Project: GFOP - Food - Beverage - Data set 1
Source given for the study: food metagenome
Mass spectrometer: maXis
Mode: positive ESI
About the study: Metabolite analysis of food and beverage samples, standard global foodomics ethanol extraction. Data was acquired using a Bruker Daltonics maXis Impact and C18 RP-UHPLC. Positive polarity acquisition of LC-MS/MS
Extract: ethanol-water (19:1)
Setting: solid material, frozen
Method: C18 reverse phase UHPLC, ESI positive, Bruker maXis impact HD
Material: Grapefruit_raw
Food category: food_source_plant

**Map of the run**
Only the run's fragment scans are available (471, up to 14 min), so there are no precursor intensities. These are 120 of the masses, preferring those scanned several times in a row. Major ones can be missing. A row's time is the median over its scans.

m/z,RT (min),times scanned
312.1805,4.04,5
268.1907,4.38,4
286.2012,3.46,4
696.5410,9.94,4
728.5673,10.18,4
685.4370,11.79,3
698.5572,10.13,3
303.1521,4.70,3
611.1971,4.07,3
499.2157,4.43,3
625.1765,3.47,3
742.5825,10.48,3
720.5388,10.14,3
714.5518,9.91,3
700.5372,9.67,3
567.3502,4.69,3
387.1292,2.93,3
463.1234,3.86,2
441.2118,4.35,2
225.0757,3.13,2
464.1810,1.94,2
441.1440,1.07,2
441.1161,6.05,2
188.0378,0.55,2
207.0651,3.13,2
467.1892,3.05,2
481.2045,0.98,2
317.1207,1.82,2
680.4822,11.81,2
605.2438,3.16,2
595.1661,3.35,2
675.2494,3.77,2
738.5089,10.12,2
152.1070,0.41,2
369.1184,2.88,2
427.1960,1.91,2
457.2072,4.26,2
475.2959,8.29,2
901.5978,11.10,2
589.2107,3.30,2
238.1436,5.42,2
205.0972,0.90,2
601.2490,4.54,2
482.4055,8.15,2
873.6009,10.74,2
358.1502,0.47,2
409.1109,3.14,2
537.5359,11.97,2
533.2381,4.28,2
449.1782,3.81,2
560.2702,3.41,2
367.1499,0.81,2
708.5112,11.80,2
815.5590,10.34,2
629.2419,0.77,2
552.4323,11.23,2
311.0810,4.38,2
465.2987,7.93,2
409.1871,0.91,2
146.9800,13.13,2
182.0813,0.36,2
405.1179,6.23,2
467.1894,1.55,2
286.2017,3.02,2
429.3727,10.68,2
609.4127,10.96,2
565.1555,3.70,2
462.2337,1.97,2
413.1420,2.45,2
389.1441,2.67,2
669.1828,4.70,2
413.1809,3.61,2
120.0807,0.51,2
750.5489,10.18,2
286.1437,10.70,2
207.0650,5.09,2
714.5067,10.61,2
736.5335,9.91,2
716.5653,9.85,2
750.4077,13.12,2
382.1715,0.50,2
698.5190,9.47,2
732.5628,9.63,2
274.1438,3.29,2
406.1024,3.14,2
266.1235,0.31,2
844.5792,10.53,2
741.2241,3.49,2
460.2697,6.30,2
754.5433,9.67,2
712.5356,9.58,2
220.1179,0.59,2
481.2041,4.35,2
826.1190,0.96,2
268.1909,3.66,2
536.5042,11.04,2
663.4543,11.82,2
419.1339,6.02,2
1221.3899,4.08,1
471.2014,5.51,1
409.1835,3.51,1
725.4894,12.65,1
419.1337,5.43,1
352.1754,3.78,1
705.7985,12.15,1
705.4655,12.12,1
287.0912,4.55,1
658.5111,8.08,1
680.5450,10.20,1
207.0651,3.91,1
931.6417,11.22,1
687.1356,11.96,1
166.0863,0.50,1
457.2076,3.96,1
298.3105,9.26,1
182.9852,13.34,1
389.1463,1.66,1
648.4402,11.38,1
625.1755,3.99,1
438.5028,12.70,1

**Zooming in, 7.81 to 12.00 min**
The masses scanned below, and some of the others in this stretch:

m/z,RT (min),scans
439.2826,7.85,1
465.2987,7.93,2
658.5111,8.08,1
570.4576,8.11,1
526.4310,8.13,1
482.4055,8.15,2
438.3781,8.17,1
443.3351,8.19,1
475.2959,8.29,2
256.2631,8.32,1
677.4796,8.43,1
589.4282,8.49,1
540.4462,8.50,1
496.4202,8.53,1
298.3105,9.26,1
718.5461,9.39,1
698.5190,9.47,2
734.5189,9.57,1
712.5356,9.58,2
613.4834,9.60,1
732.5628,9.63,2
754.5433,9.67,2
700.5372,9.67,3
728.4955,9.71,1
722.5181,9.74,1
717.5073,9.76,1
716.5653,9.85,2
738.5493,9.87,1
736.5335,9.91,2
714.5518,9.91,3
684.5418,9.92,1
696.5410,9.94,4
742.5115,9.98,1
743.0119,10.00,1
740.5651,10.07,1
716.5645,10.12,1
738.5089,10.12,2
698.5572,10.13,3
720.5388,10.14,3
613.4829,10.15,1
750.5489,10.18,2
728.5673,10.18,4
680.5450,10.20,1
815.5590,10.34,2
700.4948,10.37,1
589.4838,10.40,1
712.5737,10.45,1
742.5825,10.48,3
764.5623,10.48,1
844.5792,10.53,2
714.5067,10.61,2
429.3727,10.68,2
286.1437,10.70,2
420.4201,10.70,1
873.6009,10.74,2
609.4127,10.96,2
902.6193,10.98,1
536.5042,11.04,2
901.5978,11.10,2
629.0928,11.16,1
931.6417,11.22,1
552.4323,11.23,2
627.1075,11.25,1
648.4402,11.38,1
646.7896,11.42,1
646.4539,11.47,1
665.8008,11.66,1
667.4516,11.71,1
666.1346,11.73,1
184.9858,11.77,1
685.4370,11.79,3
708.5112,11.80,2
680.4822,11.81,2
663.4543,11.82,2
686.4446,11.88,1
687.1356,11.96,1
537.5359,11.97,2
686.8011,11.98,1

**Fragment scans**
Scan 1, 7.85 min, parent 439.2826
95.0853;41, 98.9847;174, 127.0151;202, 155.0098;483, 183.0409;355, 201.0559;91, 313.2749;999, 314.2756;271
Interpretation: Tentatively CCCCCCCCCCCCCCCC(=O)OCC(O)COP(=O)(O)OCC or a related isomer (C21H43O7P, [M+H]+). Likely class: Glycerophospholipids.

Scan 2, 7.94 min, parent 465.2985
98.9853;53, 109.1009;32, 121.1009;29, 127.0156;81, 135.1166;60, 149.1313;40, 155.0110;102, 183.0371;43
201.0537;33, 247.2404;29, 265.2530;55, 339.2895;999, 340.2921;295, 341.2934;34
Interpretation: Ion C23H46O7P+, likely [M+H]+ of C23H45O7P; structure open. Likely class: Glycerophospholipids.
Chance of each structure for C23H45O7P [M+H]+: CCCCCCCCC=CCCCCCCCC(=O)OCC(O)COP(=O)(O)OCC 0.48 | CCCCCCCCC=CCCCCCCCC(=O)OCC(O)COP(=O)(OC)OC 0.19 | none of these 0.33

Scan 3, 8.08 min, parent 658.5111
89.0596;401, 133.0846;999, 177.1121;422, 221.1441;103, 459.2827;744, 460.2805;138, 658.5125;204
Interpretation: Ion formula probably C33H72NO11+. A better scan would help confirm this.

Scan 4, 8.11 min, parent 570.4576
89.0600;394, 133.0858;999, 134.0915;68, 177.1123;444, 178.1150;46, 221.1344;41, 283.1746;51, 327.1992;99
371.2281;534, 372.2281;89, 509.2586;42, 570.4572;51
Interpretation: Ion C29H64NO9+, likely [M+NH4]+ of C29H60O9; structure open. Likely class: Organooxygen compounds.
Chance of each structure for C29H60O9 [M+NH4]+: CCCCCCCCCCCC(C)OCCOCCOCCOCCOCCOCCOCCOCCO 0.26 | CCCCCCCCCCCCCOCCOCCOCCOCCOCCOCCOCCOCCO 0.14 | CCCCCCCCCCC(CC)OCCOCCOCCOCCOCCOCCOCCOCCO (in silico) 0.04 | CCCCCCC(CCCCCC)OCCOCCOCCOCCOCCOCCOCCOCCO (in silico) 0.03 | none of these 0.53

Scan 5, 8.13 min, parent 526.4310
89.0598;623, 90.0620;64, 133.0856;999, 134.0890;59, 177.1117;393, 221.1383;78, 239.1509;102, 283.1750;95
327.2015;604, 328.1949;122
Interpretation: Ion C27H60NO8+, likely [M+NH4]+ of C27H56O8; structure open. Likely class: Organooxygen compounds.
Chance of each structure for C27H56O8 [M+NH4]+: CCCCCCCCCCCCCOCCOCCOCCOCCOCCOCCOCCO 0.19 | CCCCCCCCCCCC(C)OCCOCCOCCOCCOCCOCCOCCO (in silico) 0.10 | none of these 0.71

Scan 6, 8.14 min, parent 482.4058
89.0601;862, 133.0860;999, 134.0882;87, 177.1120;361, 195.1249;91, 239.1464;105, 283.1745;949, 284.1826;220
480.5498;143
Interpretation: Ion C25H56NO7+, likely [M+NH4]+ of C25H52O7; structure open. Likely class: Organooxygen compounds.
Chance of each structure for C25H52O7 [M+NH4]+: CCCCCCCCCCCCCOCCOCCOCCOCCOCCOCCO 0.27 | CCCCCCCCCCCC(C)OCCOCCOCCOCCOCCOCCO (in silico) 0.08 | none of these 0.65

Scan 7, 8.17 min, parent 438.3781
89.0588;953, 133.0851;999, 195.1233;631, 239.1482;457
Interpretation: Ion C23H52NO6+, likely [M+NH4]+ of C23H48O6; structure open. Likely class: Organooxygen compounds. A better scan would help confirm this.
Chance of each structure for C23H48O6 [M+NH4]+: CCCCCCCCCCCC(C)OCCOCCOCCOCCOCCO (in silico) 0.13 | 2-[2-[2-[2-(2-tridecoxyethoxy)ethoxy]ethoxy]ethoxy]ethanol, CCCCCCCCCCCCCOCCOCCOCCOCCOCCO 0.09 | none of these 0.78

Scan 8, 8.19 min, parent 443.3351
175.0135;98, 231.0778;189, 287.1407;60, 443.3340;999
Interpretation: Appears at about the same time as scan 7, and the two masses fit one molecule, C23H48O6, as [M+NH4]+ there and [M+Na]+ here. That would make the ion C23H48NaO6+.

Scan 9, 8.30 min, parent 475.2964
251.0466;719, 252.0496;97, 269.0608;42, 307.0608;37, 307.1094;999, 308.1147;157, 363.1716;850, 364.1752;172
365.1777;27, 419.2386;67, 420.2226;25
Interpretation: Ion C28H44O4P+, likely [M+H]+ of C28H43O4P; structure open. Likely class: Organic phosphoric acids and derivatives.

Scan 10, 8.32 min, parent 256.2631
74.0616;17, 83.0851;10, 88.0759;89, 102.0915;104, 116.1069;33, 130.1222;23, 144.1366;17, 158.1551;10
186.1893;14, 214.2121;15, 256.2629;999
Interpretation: [M+H]+ of C16H33NO; probably Palmitamide, CCCCCCCCCCCCCCCC(N)=O or a near isomer. Likely class: Fatty Acyls.

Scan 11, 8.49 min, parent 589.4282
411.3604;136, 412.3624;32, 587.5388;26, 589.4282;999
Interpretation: Tentatively CCCCCCCCCCCCCCOCCOCCOCCOCCOCCOCCOCCOCCO or a related isomer (C30H62O9, [M+Na]+). Likely class: Organooxygen compounds. This ion alone may not settle the call.

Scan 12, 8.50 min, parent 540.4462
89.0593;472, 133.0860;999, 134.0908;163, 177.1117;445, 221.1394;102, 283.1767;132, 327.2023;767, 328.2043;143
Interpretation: Ion C28H62NO8+, likely [M+NH4]+ of C28H58O8; structure open. Likely class: Organooxygen compounds.
Chance of each structure for C28H58O8 [M+NH4]+: CCCCCCCCCCCCCCOCCOCCOCCOCCOCCOCCOCCO 0.51 | CCCCCCCCCCCCC(C)OCCOCCOCCOCCOCCOCCOCCO (in silico) 0.03 | none of these 0.46

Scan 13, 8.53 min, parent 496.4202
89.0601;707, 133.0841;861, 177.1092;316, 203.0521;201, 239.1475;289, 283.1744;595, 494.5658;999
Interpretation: Ion formula probably C26H58NO7+. A better scan would help confirm this. Much of the strong signal is not assigned to this ion.

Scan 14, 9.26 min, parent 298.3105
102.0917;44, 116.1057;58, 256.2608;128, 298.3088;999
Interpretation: Ion formula C19H40NO+; adduct and structure open. A better scan would help confirm this.

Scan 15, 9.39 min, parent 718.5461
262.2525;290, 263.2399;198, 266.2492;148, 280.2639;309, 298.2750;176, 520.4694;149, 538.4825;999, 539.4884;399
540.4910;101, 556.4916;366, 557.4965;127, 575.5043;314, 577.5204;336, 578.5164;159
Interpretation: Ion formula C39H76NO10+; adduct and structure open. Likely class: Sphingolipids.

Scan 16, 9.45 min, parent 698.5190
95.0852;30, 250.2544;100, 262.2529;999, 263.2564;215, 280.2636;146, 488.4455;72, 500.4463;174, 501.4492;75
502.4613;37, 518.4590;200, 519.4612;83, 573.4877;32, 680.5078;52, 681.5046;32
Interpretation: A weak lead: HexCer 33:3;O3, C39H71NO9, [M+H]+.

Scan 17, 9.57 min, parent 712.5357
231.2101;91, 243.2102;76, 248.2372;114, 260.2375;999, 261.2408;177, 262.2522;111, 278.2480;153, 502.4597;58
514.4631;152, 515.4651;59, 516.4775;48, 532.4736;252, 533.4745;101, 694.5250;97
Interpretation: Mass differences fit C6H12O6 to 532.4736. A weak lead: HexCer 34:3;O3, C40H73NO9, [M+H]+.

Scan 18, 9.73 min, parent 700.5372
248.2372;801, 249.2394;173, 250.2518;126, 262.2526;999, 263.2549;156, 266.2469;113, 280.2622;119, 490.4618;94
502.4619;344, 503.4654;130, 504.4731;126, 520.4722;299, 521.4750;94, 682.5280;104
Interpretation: [M+H]+ of HexCer 33:2;O3, C39H73NO9.

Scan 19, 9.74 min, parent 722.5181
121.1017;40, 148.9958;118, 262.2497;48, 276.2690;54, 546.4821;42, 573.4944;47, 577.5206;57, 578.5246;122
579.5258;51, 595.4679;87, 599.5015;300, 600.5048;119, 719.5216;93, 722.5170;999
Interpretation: Comes out with scan 18, and together they fit one molecule, C39H73NO9, as [M+H]+ there and [M+Na]+ here. Probably HexCer 33:2;O3, C39H73NO9, as [M+Na]+. This ion alone may not settle the call.

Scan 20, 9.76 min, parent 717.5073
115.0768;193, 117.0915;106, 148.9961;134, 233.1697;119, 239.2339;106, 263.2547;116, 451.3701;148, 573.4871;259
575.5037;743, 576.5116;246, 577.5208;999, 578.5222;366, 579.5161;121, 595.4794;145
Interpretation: Ion formula probably C39H74O9P+. A better scan would help confirm this.
Chance of each structure for C39H73O9P [M+H]+: Phosphatidyl ethanol, CCCCCCC=CCCCCCCCC(=O)OC(COC(=O)CCCCCCCC=CCCCCCCCC)COP(=O)(O)OCCO 0.19 | CCCCCCC=CCCCCCCCCCC(=O)OC(COC(=O)CCCCCCCC=CCCCCCC)COP(=O)(O)OCCO 0.17 | none of these 0.64

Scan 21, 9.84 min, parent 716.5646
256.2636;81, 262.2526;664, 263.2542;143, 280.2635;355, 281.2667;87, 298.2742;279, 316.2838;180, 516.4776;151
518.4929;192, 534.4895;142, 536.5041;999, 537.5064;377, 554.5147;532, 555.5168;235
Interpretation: Ion C40H78NO9+, likely [M+H]+ of C40H77NO9; structure open. Likely class: Fatty Acyls.

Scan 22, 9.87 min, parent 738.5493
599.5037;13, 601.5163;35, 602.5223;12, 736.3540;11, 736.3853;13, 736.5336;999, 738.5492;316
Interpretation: Comes out with scan 21, and together they fit one molecule, C40H77NO9, as [M+H]+ there and [M+Na]+ here. That would make the ion C40H77NNaO9+.

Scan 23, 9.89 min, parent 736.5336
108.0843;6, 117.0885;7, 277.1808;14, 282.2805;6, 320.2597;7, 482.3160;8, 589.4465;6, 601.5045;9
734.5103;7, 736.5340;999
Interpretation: Ion formula C40H75NNaO9+; adduct and structure open. This ion alone may not settle the call.

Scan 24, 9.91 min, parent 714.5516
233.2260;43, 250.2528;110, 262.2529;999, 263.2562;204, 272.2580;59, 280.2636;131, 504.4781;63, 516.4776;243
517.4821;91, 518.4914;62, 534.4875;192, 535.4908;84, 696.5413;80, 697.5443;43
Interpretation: Mass differences fit C6H12O6 to 534.4875. A weak lead: HexCer 34:2;O3, C40H75NO9, [M+H]+.

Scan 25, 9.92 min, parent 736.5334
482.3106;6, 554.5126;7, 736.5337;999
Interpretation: Elutes with scan 24, and together they fit one molecule, C40H75NO9, as [M+H]+ there and [M+Na]+ here. A weak lead: HexCer 34:2;O3, C40H75NO9, [M+Na]+. This ion alone may not settle the call.

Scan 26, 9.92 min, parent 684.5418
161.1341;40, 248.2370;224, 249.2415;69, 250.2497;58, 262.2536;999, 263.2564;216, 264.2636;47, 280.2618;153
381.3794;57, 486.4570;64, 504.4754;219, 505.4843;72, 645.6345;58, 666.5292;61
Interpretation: A weak lead: HexCer 33:2;O2, C39H73NO8, [M+H]+.

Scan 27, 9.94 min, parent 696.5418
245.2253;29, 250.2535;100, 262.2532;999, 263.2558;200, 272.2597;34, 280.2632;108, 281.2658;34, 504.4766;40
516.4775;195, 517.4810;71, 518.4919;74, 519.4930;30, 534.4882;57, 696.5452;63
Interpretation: Appears at about the same time as scan 24, and the two masses fit one molecule, C40H75NO9, as [M+H]+ there and [M+H-H2O]+ here. So this ion is probably C40H74NO8+.

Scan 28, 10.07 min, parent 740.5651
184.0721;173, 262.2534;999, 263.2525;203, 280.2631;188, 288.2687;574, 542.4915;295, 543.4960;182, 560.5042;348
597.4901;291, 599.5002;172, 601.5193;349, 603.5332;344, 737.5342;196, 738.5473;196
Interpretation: Ion C42H78NO9+, likely [M+H]+ of C42H77NO9; structure open.

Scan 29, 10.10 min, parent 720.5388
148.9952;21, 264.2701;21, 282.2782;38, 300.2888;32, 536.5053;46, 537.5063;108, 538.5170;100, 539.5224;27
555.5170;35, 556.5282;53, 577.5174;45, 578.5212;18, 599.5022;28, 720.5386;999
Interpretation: Ion formula probably C40H75NNaO8+. A better scan would help confirm this.

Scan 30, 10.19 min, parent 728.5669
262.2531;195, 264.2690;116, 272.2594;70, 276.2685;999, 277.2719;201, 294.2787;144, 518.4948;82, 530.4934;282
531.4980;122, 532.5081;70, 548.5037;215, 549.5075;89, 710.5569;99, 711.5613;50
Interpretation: [M+H]+ of HexCer 35:2;O3, C41H77NO9.

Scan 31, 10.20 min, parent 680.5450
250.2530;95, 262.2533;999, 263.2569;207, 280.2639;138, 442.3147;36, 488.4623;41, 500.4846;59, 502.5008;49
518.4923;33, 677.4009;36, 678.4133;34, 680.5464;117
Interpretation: Ion C40H74NO7+, likely [M+H-H2O]+ of C40H75NO8; structure open. Likely class: Sphingolipids.

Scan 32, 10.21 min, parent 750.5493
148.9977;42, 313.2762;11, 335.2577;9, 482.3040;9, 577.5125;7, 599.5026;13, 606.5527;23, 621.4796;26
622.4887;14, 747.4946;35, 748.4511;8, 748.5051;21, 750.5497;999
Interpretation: Comes out with scan 30, and the two masses fit one molecule, C41H77NO9, as [M+H]+ there and [M+Na]+ here. That would make the ion C41H77NNaO9+.

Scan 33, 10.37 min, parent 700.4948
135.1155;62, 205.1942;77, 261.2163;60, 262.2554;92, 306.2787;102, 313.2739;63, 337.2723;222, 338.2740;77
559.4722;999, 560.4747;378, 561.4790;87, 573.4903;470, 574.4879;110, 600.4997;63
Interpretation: Ion C38H71NO8P+, likely [M+H]+ of C38H70NO8P; structure open. Likely class: Glycerophospholipids.

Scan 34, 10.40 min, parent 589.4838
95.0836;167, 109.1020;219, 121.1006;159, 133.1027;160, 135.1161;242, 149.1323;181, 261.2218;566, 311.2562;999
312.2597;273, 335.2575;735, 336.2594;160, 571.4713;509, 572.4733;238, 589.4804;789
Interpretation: Ion formula probably C37H65O5+. A better scan would help confirm this.

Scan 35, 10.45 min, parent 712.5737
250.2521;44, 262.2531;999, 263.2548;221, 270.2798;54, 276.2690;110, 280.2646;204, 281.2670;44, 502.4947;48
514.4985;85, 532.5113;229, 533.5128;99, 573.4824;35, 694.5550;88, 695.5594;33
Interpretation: Mass differences fit C6H12O6 to 532.5113. A weak lead: HexCer 35:2;O2, C41H77NO8, [M+H]+.

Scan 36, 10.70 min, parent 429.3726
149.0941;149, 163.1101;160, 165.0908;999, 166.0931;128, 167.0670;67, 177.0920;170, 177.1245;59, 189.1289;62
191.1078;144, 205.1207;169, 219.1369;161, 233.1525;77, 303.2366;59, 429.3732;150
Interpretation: Ion formula C29H49O2+; adduct and structure open. A better scan would help confirm this.

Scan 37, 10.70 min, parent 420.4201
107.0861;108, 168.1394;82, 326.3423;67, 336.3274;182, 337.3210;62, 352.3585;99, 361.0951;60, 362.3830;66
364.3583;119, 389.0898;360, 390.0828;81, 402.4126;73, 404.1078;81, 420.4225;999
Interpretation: Mass differences fit C4H8 to 364.3583, C5H8 to 352.3585. Fragments with one fitting formula: 107.0861 C8H11+. No confident formula. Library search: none.

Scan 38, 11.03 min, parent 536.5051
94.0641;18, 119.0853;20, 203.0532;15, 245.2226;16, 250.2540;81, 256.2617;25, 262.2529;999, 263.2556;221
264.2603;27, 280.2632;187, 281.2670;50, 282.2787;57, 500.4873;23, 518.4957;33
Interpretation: A weak lead: Cer 34:2;O2, C34H65NO3, [M+H]+.

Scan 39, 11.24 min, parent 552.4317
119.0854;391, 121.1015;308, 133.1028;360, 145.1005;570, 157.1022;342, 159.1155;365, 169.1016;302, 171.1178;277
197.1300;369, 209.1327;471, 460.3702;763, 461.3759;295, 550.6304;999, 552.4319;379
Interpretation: Fragments with one fitting formula: 169.1016 C13H13+, 121.1015 C9H13+, 119.0854 C9H11+. No confident formula. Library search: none.

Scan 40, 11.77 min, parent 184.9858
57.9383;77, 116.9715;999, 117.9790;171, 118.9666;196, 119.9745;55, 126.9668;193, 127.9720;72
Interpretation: Reads as inorganic or metal-containing ion.

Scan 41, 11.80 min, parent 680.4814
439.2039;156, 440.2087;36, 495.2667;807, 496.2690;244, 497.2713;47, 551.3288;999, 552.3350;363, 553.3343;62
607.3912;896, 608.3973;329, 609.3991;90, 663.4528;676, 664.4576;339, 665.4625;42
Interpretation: [M+NH4]+ of C42H63O4P, probably Tris(2,4-di-tert-butylphenyl)phosphate, CC(C)(C)c1ccc(OP(=O)(Oc2ccc(C(C)(C)C)cc2C(C)(C)C)Oc2ccc(C(C)(C)C)cc2C(C)(C)C)c(C(C)(C)C)c1. Likely class: Organic phosphoric acids and derivatives.
Chance of each structure for C42H63O4P [M+NH4]+: Tris(2,4-di-tert-butylphenyl)phosphate, CC(C)(C)c1ccc(OP(=O)(Oc2ccc(C(C)(C)C)cc2C(C)(C)C)Oc2ccc(C(C)(C)C)cc2C(C)(C)C)c(C(C)(C)C)c1 0.80 | none of these 0.20

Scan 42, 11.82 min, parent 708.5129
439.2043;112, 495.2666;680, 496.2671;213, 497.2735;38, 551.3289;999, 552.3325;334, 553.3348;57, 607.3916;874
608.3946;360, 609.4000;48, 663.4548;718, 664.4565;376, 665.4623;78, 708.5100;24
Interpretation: Mass differences fit C2H7N to 663.4548. Candidate ion formulas, none certain: C51H66NO+ 0.09. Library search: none.

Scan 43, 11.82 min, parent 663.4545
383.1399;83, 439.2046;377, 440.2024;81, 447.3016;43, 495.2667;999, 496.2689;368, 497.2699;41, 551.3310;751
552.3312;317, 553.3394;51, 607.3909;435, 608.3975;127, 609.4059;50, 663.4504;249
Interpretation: Appears at about the same time as scan 41, and together they fit one molecule, C42H63O4P, as [M+NH4]+ there and [M+H]+ here. Tris(2,4-di-tert-butylphenyl)phosphate, C42H63O4P, [M+H]+, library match (level 2). SMILES CC(C)(C)c1ccc(OP(=O)(Oc2ccc(C(C)(C)C)cc2C(C)(C)C)Oc2ccc(C(C)(C)C)cc2C(C)(C)C)c(C(C)(C)C)c1. Class: Organic phosphoric acids and derivatives.

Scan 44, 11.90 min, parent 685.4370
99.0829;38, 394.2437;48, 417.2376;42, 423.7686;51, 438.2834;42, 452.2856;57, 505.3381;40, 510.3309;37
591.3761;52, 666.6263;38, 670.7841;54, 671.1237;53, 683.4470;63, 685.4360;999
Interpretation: Appears at about the same time as scan 41, and together they fit one molecule, C42H63O4P, as [M+NH4]+ there and [M+Na]+ here. That would make the ion C42H63NaO4P+.

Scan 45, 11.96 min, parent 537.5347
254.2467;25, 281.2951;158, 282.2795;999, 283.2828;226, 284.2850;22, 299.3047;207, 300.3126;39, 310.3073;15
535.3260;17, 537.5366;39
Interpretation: Tentatively N-[2-(hexadecanoylamino)ethyl]hexadecanamide, CCCCCCCCCCCCCCCC(=O)NCCNC(=O)CCCCCCCCCCCCCCC or a related isomer (C34H68N2O2, [M+H]+). Likely class: Fatty Acyls.

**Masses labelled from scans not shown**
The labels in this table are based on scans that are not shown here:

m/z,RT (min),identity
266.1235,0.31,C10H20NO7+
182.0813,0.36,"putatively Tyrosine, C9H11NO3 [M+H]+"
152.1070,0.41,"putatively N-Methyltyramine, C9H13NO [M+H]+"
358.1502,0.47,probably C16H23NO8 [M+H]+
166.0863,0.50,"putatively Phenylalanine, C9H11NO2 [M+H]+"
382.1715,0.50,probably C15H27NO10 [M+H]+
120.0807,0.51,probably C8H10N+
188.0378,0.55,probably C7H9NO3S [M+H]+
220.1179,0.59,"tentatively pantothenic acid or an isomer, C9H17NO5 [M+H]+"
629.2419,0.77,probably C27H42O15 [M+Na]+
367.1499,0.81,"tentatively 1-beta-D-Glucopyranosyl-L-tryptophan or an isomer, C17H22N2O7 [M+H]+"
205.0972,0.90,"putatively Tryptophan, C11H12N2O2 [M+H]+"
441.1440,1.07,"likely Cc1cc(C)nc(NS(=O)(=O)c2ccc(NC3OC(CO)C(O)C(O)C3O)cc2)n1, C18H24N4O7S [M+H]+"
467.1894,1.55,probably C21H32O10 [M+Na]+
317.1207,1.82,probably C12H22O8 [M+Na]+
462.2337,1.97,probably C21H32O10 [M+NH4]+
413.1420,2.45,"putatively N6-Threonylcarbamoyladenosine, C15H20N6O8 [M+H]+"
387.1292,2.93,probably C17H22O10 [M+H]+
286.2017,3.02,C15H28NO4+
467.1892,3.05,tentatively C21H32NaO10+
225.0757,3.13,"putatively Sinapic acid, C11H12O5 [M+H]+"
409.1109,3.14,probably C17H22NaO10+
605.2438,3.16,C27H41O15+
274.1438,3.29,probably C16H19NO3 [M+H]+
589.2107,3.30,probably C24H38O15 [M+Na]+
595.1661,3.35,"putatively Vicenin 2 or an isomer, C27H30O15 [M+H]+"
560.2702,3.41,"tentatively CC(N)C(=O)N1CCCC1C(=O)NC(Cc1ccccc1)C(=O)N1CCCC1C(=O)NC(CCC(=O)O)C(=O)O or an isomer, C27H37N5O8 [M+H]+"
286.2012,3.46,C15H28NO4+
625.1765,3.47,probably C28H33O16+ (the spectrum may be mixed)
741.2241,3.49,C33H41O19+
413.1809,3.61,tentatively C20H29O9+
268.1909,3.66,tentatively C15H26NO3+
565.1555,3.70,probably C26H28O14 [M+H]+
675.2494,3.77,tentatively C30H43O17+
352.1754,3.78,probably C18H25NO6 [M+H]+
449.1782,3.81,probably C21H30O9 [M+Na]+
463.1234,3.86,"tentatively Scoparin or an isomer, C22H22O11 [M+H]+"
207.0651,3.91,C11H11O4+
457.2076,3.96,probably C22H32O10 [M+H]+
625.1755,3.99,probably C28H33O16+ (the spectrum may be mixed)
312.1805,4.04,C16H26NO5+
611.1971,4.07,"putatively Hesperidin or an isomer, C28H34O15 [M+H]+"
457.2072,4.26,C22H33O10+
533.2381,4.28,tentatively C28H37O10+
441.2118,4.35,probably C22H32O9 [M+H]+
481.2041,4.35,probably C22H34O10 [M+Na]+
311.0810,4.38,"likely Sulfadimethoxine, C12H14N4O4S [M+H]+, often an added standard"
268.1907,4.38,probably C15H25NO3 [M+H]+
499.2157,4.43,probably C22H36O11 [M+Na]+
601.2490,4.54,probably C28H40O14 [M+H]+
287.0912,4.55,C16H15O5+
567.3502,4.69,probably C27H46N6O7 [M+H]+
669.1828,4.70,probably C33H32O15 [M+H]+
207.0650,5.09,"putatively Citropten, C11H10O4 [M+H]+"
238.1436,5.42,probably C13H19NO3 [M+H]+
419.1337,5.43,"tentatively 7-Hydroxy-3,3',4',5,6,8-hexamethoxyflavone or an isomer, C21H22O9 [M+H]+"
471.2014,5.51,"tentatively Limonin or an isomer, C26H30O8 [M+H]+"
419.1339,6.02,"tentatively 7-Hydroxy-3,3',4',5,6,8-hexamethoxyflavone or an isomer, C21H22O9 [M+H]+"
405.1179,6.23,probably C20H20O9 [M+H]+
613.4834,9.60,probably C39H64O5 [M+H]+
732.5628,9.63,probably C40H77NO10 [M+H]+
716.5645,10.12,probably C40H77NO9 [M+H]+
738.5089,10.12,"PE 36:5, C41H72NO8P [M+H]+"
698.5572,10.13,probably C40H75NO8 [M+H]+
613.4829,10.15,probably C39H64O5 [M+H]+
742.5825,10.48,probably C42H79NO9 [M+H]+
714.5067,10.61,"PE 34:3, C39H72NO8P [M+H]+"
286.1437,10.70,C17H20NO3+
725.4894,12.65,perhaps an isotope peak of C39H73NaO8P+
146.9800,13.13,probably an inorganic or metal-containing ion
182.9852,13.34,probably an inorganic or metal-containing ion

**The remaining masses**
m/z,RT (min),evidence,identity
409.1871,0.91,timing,probably [2M+H]+ of the molecule that gives 205.0972 (putatively Tryptophan)
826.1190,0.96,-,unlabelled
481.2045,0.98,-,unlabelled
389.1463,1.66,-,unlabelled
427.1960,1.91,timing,probably [M+H-H2O]+ of the molecule that gives 462.2337 (C21H32O10)
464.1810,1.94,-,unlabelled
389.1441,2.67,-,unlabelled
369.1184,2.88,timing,probably [M+H-H2O]+ of the molecule that gives 387.1292 (C17H22O10)
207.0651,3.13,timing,probably [M+H-H2O]+ of the molecule that gives 225.0757 (putatively Sinapic acid)
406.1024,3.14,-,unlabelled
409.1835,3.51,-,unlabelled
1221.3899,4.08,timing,probably [2M+H]+ of the molecule that gives 611.1971 (putatively Hesperidin or an isomer)
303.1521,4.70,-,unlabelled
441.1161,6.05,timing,"probably [M+Na]+ of the molecule that gives 419.1339 (tentatively 7-Hydroxy-3,3',4',5,6,8-hexamethoxyflavone or an isomer)"
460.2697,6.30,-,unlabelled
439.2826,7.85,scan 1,"tentatively CCCCCCCCCCCCCCCC(=O)OCC(O)COP(=O)(O)OCC or an isomer, C21H43O7P [M+H]+"
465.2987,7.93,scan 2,probably C23H45O7P [M+H]+
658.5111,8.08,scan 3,tentatively C33H72NO11+
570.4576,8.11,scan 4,probably C29H60O9 [M+NH4]+
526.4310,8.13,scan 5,probably C27H56O8 [M+NH4]+
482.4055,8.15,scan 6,probably C25H52O7 [M+NH4]+
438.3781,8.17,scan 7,probably C23H48O6 [M+NH4]+
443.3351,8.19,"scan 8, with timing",probably [M+Na]+ of the molecule that gives 438.3781 (C23H48O6)
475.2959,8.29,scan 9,probably C28H43O4P [M+H]+
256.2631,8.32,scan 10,"likely Palmitamide or an isomer, C16H33NO [M+H]+, usually a lab contaminant"
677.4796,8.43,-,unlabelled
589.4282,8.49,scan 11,"tentatively CCCCCCCCCCCCCCOCCOCCOCCOCCOCCOCCOCCOCCO or an isomer, C30H62O9 [M+Na]+, usually a lab contaminant"
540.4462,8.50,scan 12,probably C28H58O8 [M+NH4]+
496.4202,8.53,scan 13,tentatively C26H58NO7+ (the spectrum may be mixed)
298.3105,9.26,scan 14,probably C19H40NO+
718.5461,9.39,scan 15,C39H76NO10+
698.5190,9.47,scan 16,"tentatively HexCer 33:3;O3, C39H71NO9 [M+H]+"
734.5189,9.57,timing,probably [M+Na]+ of the molecule that gives 712.5356 (tentatively HexCer 34:3;O3)
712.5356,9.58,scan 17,"tentatively HexCer 34:3;O3, C40H73NO9 [M+H]+"
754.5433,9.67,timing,probably [M+Na]+ of the molecule that gives 732.5628 (C40H77NO10)
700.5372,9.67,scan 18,"HexCer 33:2;O3, C39H73NO9 [M+H]+"
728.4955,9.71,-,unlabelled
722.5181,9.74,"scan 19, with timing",probably [M+Na]+ of the molecule that gives 700.5372 (HexCer 33:2;O3)
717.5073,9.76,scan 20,tentatively C39H74O9P+
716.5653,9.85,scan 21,probably C40H77NO9 [M+H]+
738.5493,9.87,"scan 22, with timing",probably [M+Na]+ of the molecule that gives 716.5653 (C40H77NO9)
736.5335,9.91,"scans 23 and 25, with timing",probably [M+Na]+ of the molecule that gives 714.5518 (tentatively HexCer 34:2;O3)
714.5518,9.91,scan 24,"tentatively HexCer 34:2;O3, C40H75NO9 [M+H]+"
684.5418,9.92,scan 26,"tentatively HexCer 33:2;O2, C39H73NO8 [M+H]+"
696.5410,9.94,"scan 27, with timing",probably [M+H-H2O]+ of the molecule that gives 714.5518 (tentatively HexCer 34:2;O3)
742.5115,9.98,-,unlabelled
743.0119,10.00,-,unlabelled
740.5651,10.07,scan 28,probably C42H77NO9 [M+H]+
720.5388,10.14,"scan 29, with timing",probably [M+Na]+ of the molecule that gives 698.5572 (C40H75NO8)
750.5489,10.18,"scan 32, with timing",probably [M+Na]+ of the molecule that gives 728.5673 (HexCer 35:2;O3)
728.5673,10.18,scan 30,"HexCer 35:2;O3, C41H77NO9 [M+H]+"
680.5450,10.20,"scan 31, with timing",probably [M+H-H2O]+ of the molecule that gives 698.5572 (C40H75NO8)
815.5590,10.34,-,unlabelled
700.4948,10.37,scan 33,probably C38H70NO8P [M+H]+
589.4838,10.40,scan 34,tentatively C37H65O5+
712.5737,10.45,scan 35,"tentatively HexCer 35:2;O2, C41H77NO8 [M+H]+"
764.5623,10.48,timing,probably [M+Na]+ of the molecule that gives 742.5825 (C42H79NO9)
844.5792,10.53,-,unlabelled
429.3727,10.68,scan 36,probably C29H49O2+
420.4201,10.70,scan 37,unlabelled
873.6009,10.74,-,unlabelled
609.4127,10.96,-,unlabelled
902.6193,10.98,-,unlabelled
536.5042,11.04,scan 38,"tentatively Cer 34:2;O2, C34H65NO3 [M+H]+"
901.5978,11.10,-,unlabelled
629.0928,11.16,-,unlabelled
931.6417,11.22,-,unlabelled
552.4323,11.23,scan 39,unlabelled
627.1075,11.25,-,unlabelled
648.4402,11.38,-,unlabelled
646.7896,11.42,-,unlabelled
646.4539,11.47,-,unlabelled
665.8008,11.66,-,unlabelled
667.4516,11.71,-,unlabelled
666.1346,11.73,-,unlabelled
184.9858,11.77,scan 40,probably an inorganic or metal-containing ion
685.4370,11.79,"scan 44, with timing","probably [M+Na]+ of the molecule that gives 663.4543 (putatively Tris(2,4-di-tert-butylphenyl)phosphate), usually a lab contaminant"
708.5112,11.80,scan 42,unlabelled
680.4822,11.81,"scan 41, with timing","probably [M+NH4]+ of the molecule that gives 663.4543 (putatively Tris(2,4-di-tert-butylphenyl)phosphate), usually a lab contaminant"
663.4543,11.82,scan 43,"putatively Tris(2,4-di-tert-butylphenyl)phosphate, C42H63O4P [M+H]+, usually a lab contaminant"
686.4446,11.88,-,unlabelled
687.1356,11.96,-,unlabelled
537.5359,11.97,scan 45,"tentatively N-[2-(hexadecanoylamino)ethyl]hexadecanamide or an isomer, C34H68N2O2 [M+H]+, usually a lab contaminant"
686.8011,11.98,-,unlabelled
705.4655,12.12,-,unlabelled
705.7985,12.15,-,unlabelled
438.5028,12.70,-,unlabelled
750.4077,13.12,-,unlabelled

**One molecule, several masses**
- At 0.90 min, 2 masses probably come from one molecule, putatively Tryptophan (C11H12N2O2): 205.0972 [M+H]+ and 409.1871 [2M+H]+.
- At 1.97 min, 2 masses probably come from one molecule, C21H32O10: 462.2337 [M+NH4]+ and 427.1960 [M+H-H2O]+.
- At 2.93 min, 2 masses probably come from one molecule, C17H22O10: 387.1292 [M+H]+ and 369.1184 [M+H-H2O]+.
- At 3.13 min, 2 masses probably come from one molecule, putatively Sinapic acid (C11H12O5): 225.0757 [M+H]+ and 207.0651 [M+H-H2O]+.
- At 4.07 min, 2 masses probably come from one molecule, putatively Hesperidin or an isomer (C28H34O15): 611.1971 [M+H]+ and 1221.3899 [2M+H]+.
- At 6.02 min, 2 masses probably come from one molecule, tentatively 7-Hydroxy-3,3',4',5,6,8-hexamethoxyflavone or an isomer (C21H22O9): 419.1339 [M+H]+ and 441.1161 [M+Na]+.
- At 8.17 min, 2 masses probably come from one molecule, C23H48O6: 438.3781 [M+NH4]+ and 443.3351 [M+Na]+.
- At 9.58 min, 2 masses probably come from one molecule, tentatively HexCer 34:3;O3 (C40H73NO9): 712.5356 [M+H]+ and 734.5189 [M+Na]+.
- At 9.63 min, 2 masses probably come from one molecule, C40H77NO10: 732.5628 [M+H]+ and 754.5433 [M+Na]+.
- At 9.67 min, 2 masses probably come from one molecule, HexCer 33:2;O3 (C39H73NO9): 700.5372 [M+H]+ and 722.5181 [M+Na]+.
- At 9.85 min, 2 masses probably come from one molecule, C40H77NO9: 716.5653 [M+H]+ and 738.5493 [M+Na]+.
- At 9.91 min, 3 masses probably come from one molecule, tentatively HexCer 34:2;O3 (C40H75NO9): 714.5518 [M+H]+, 736.5335 [M+Na]+ and 696.5410 [M+H-H2O]+.
- At 10.13 min, 3 masses probably come from one molecule, C40H75NO8: 698.5572 [M+H]+, 720.5388 [M+Na]+ and 680.5450 [M+H-H2O]+.
- At 10.18 min, 2 masses probably come from one molecule, HexCer 35:2;O3 (C41H77NO9): 728.5673 [M+H]+ and 750.5489 [M+Na]+.
- At 10.48 min, 2 masses probably come from one molecule, C42H79NO9: 742.5825 [M+H]+ and 764.5623 [M+Na]+.
- At 11.82 min, 3 masses probably come from one molecule, putatively Tris(2,4-di-tert-butylphenyl)phosphate (C42H63O4P), usually a lab contaminant: 663.4543 [M+H]+, 685.4370 [M+Na]+ and 680.4822 [M+NH4]+.